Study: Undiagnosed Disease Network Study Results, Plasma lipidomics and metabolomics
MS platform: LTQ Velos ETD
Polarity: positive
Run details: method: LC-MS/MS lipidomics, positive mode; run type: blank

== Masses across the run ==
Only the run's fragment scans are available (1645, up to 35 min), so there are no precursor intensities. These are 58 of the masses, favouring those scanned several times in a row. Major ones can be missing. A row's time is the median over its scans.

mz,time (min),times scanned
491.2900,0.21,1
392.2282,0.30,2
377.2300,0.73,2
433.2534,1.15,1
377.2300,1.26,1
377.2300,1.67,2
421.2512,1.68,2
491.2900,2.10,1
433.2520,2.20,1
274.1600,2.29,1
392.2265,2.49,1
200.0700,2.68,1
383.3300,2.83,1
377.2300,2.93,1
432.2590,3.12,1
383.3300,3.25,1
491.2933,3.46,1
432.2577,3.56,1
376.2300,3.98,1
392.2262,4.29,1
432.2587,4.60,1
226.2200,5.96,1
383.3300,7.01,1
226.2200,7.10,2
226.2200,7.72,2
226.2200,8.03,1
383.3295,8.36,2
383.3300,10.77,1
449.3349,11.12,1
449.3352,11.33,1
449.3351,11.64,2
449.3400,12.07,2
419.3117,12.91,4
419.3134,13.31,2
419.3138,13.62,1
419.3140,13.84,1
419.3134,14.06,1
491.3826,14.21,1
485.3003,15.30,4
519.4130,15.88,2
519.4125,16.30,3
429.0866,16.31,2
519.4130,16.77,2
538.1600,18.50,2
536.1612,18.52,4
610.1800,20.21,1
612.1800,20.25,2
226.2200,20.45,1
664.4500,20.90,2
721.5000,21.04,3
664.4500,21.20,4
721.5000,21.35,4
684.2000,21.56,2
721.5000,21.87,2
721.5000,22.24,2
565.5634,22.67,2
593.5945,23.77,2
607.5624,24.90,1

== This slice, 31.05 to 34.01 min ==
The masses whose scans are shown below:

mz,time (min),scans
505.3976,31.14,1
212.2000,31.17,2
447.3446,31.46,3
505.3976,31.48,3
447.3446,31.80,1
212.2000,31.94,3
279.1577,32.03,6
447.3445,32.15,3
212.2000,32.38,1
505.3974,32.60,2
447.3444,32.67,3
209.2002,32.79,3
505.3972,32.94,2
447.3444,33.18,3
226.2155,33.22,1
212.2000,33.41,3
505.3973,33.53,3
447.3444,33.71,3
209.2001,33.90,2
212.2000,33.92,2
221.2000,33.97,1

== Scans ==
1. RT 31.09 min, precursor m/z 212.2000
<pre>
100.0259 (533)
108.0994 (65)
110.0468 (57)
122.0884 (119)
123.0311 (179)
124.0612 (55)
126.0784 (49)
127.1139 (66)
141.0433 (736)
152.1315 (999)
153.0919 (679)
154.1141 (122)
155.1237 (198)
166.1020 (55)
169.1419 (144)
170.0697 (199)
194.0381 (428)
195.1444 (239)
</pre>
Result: Best ion formula, uncertain: C13H26NO+. This scan alone may not settle the call. Some main peaks are unassigned, so the spectrum may be mixed.

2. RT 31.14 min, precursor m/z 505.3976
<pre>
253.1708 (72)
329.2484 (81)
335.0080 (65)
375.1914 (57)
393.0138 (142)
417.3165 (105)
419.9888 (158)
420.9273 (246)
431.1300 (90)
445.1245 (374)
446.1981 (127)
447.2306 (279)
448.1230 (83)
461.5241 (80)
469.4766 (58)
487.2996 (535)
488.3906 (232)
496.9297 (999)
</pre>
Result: Best ion formula, uncertain: C30H53N2O4+. This scan alone may not settle the call. Some main peaks are unassigned, so the spectrum may be mixed.

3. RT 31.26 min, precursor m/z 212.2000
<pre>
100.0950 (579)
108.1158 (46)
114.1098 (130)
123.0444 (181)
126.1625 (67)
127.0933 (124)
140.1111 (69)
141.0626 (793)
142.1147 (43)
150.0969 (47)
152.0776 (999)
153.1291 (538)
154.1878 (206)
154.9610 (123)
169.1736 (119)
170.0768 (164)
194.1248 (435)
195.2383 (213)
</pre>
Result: Best ion formula, uncertain: C13H26NO+. Some main peaks are unassigned, so the spectrum may be mixed.

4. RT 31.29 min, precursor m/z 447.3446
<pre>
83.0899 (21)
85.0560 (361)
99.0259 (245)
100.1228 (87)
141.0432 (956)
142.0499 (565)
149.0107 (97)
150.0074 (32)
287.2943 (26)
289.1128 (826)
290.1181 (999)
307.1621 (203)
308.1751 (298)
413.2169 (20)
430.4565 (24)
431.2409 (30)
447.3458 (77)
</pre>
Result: Best ion formula, uncertain: C28H47O4+. This scan alone may not settle the call. Some main peaks are unassigned, so the spectrum may be mixed.

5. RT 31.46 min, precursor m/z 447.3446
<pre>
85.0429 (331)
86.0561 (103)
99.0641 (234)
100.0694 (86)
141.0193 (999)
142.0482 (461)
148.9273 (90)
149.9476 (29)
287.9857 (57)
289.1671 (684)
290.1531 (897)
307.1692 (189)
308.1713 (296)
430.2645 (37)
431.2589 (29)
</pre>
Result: Best ion formula, uncertain: C28H47O4+. This scan alone may not settle the call.

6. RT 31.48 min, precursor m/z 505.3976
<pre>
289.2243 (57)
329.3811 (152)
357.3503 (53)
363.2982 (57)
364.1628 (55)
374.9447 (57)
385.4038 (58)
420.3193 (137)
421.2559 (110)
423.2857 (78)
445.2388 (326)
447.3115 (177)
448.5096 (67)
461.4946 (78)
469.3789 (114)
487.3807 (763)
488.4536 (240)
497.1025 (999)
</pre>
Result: Best ion formula, uncertain: C30H53N2O4+. This scan alone may not settle the call.

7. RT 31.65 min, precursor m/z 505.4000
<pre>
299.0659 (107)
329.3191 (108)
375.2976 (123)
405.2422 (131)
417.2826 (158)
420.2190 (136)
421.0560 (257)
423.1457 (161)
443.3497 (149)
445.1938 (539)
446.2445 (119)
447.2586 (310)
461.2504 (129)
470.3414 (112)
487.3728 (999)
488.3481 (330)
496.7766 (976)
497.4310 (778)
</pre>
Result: Best ion formula, uncertain: C30H53N2O4+. This scan alone may not settle the call. Some main peaks are unassigned, so the spectrum may be mixed.

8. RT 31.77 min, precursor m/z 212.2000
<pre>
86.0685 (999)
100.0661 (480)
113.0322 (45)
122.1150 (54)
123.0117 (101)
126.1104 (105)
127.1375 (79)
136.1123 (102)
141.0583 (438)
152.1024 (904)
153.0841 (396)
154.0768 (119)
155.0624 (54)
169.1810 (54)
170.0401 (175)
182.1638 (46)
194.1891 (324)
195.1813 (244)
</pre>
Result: Best ion formula, uncertain: C13H26NO+. Some main peaks are unassigned, so the spectrum may be mixed.

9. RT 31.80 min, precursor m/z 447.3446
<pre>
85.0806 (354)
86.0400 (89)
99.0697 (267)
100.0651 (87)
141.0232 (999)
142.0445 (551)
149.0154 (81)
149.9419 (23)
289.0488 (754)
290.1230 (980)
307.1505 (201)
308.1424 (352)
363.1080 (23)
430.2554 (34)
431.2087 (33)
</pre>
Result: Best ion formula, uncertain: C28H47O4+. This scan alone may not settle the call. Some main peaks are unassigned, so the spectrum may be mixed.

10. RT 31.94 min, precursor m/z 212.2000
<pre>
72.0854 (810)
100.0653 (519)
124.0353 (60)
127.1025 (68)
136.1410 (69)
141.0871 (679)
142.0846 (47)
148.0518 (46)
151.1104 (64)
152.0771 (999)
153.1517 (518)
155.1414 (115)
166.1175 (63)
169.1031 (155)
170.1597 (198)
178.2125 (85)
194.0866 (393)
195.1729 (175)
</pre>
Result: Best ion formula, uncertain: C13H26NO+. This scan alone may not settle the call. Some main peaks are unassigned, so the spectrum may be mixed.

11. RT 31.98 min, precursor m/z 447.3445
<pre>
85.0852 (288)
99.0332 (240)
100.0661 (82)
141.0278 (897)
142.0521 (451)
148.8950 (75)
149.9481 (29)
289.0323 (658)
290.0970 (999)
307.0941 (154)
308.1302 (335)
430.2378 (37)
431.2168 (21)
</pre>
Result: Best ion formula, uncertain: C28H47O4+. This scan alone may not settle the call. Some main peaks are unassigned, so the spectrum may be mixed.

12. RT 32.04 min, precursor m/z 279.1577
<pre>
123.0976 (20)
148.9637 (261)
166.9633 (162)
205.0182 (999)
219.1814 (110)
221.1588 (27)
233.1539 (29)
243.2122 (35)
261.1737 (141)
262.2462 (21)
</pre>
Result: Ion formula C16H23O4+; adduct and structure open. This scan alone may not settle the call. Some main peaks are unassigned, so the spectrum may be mixed.

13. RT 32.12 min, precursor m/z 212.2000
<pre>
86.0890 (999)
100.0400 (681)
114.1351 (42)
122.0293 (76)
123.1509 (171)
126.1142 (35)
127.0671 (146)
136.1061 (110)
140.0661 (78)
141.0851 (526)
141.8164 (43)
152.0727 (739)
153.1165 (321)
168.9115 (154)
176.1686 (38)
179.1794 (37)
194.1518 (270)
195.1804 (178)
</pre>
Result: Best ion formula, uncertain: C13H26NO+. Some main peaks are unassigned, so the spectrum may be mixed.

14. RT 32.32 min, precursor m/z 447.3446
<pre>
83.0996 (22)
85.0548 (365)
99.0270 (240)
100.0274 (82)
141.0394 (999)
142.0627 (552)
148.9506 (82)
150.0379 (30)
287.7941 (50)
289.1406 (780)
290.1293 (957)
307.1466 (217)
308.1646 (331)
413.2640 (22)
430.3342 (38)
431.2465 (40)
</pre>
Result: Best ion formula, uncertain: C28H47O4+. This scan alone may not settle the call. Some main peaks are unassigned, so the spectrum may be mixed.

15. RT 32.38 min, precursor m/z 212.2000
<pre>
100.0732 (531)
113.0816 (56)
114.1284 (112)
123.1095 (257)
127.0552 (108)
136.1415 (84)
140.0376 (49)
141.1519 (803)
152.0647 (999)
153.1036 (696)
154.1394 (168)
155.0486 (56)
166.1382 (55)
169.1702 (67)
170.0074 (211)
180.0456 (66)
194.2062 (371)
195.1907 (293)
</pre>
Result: Best ion formula, uncertain: C13H26NO+. Some main peaks are unassigned, so the spectrum may be mixed.

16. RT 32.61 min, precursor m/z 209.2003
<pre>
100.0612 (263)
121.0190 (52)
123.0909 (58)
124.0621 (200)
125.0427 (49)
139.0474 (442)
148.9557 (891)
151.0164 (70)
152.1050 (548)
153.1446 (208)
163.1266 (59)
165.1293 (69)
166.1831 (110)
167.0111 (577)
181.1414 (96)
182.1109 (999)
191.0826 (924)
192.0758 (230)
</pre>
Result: Likely siloxane background ion. This scan alone may not settle the call.

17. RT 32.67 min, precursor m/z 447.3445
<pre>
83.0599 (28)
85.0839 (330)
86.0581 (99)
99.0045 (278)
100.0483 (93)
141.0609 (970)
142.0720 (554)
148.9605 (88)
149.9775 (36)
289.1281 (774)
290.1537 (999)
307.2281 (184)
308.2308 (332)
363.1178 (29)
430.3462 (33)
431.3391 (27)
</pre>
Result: Best ion formula, uncertain: C28H47O4+. This scan alone may not settle the call. Some main peaks are unassigned, so the spectrum may be mixed.

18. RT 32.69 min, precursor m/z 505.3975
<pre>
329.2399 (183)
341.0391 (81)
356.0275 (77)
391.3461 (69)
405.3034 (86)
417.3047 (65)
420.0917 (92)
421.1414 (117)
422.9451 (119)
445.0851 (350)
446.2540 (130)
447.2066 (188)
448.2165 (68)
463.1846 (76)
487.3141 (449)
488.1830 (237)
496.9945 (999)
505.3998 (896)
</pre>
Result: Best ion formula, uncertain: C30H53N2O4+. This scan alone may not settle the call. Some main peaks are unassigned, so the spectrum may be mixed.

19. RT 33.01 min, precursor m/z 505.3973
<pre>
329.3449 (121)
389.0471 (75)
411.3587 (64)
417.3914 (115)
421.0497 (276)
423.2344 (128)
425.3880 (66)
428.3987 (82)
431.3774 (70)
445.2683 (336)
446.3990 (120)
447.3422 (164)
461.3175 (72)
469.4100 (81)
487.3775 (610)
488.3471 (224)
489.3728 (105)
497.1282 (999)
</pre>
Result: Best ion formula, uncertain: C30H53N2O4+. This scan alone may not settle the call. Some main peaks are unassigned, so the spectrum may be mixed.

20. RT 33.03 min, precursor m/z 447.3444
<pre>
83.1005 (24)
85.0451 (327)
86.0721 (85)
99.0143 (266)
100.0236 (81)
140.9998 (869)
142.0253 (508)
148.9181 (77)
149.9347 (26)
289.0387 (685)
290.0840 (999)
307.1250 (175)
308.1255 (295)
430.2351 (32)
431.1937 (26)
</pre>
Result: Best ion formula, uncertain: C26H48NaO4+. Some main peaks are unassigned, so the spectrum may be mixed.

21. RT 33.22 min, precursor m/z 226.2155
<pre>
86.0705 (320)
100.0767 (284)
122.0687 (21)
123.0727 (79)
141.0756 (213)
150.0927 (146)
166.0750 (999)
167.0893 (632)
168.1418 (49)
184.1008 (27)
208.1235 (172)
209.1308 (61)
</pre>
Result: Formula: undetermined. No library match.

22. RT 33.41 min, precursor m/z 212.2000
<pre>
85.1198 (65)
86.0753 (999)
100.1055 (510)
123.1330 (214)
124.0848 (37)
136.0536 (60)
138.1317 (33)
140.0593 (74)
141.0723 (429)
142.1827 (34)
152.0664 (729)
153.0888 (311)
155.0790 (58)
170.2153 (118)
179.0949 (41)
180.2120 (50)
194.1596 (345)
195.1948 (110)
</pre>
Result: Best ion formula, uncertain: C13H26NO+. Some main peaks are unassigned, so the spectrum may be mixed.

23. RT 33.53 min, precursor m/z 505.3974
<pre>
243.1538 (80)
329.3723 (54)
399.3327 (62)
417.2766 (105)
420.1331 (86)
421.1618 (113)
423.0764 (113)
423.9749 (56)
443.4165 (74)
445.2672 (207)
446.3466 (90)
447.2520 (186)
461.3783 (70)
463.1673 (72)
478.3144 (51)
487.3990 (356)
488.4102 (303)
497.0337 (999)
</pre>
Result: Best ion formula, uncertain: C30H53N2O4+. This scan alone may not settle the call. Some main peaks are unassigned, so the spectrum may be mixed.

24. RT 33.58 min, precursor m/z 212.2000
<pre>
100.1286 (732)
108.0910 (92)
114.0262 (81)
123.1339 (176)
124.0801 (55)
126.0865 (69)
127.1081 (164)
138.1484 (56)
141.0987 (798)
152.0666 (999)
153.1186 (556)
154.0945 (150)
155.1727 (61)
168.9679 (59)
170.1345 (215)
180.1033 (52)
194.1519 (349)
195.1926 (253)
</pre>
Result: Best ion formula, uncertain: C13H26NO+. Some main peaks are unassigned, so the spectrum may be mixed.

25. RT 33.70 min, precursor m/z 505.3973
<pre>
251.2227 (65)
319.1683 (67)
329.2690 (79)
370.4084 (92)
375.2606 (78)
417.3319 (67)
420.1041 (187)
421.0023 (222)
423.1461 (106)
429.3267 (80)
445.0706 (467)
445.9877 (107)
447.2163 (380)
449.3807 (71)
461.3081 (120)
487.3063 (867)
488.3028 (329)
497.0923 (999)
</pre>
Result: Best ion formula, uncertain: C30H53N2O4+. This scan alone may not settle the call. Some main peaks are unassigned, so the spectrum may be mixed.

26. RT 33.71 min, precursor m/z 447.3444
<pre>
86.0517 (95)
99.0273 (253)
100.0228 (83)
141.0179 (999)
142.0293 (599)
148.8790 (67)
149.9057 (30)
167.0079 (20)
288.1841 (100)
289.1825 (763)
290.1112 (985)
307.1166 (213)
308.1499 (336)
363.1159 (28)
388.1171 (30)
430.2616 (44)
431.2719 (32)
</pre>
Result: Best ion formula, uncertain: C28H47O4+. This scan alone may not settle the call. Some main peaks are unassigned, so the spectrum may be mixed.

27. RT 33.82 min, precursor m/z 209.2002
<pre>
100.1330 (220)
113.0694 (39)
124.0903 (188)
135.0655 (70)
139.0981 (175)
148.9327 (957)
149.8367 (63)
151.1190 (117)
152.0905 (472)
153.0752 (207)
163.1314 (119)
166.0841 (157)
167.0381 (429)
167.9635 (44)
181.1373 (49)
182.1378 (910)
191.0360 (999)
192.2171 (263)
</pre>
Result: Likely siloxane background ion. This scan alone may not settle the call.

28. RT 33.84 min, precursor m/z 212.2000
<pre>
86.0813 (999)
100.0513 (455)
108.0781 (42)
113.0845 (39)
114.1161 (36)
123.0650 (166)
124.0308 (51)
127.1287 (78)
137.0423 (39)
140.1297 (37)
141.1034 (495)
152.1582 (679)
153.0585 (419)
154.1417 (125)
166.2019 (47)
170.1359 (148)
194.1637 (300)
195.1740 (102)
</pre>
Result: Best ion formula, uncertain: C13H26NO+. This scan alone may not settle the call. Some main peaks are unassigned, so the spectrum may be mixed.

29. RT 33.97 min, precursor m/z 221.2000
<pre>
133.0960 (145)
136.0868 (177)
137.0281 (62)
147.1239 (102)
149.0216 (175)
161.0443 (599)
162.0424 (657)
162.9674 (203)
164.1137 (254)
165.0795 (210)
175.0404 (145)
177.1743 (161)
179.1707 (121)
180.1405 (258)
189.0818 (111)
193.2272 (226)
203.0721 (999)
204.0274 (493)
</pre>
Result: Formula: undetermined. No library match.

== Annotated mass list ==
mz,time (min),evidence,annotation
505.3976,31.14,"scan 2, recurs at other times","tentatively C30H53N2O4+ (the spectrum may be mixed) (perhaps background, or a peak's tail)"
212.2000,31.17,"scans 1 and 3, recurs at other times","tentatively C13H26NO+ (the spectrum may be mixed) (perhaps background, or a peak's tail)"
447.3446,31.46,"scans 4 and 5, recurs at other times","tentatively C28H47O4+ (the spectrum may be mixed) (perhaps background, or a peak's tail)"
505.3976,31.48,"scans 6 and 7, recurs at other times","tentatively C30H53N2O4+ (perhaps background, or a peak's tail)"
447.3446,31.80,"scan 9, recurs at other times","tentatively C28H47O4+ (the spectrum may be mixed) (perhaps background, or a peak's tail)"
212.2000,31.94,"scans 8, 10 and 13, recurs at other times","tentatively C13H26NO+ (the spectrum may be mixed) (perhaps background, or a peak's tail)"
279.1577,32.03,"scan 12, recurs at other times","probably C16H23O4+ (the spectrum may be mixed) (perhaps background, or a peak's tail)"
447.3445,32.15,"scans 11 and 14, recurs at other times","tentatively C28H47O4+ (the spectrum may be mixed) (perhaps background, or a peak's tail)"
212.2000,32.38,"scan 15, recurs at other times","tentatively C13H26NO+ (the spectrum may be mixed) (perhaps background, or a peak's tail)"
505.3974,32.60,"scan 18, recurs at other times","tentatively C30H53N2O4+ (the spectrum may be mixed) (perhaps background, or a peak's tail)"
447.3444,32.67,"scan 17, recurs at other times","tentatively C28H47O4+ (the spectrum may be mixed) (perhaps background, or a peak's tail)"
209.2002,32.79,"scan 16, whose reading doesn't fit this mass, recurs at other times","unknown (perhaps background, or a peak's tail)"
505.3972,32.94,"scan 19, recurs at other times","tentatively C30H53N2O4+ (the spectrum may be mixed) (perhaps background, or a peak's tail)"
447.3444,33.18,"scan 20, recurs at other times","tentatively C26H48NaO4+ (the spectrum may be mixed) (perhaps background, or a peak's tail)"
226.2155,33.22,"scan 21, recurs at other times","unknown (perhaps background, or a peak's tail)"
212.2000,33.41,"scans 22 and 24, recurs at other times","tentatively C13H26NO+ (the spectrum may be mixed) (perhaps background, or a peak's tail)"
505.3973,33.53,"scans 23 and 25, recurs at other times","tentatively C30H53N2O4+ (the spectrum may be mixed) (perhaps background, or a peak's tail)"
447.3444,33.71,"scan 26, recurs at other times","tentatively C28H47O4+ (the spectrum may be mixed) (perhaps background, or a peak's tail)"
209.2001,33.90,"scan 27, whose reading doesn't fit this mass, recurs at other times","unknown (perhaps background, or a peak's tail)"
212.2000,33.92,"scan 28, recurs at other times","tentatively C13H26NO+ (the spectrum may be mixed) (perhaps background, or a peak's tail)"
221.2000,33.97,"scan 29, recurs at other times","unknown (perhaps background, or a peak's tail)"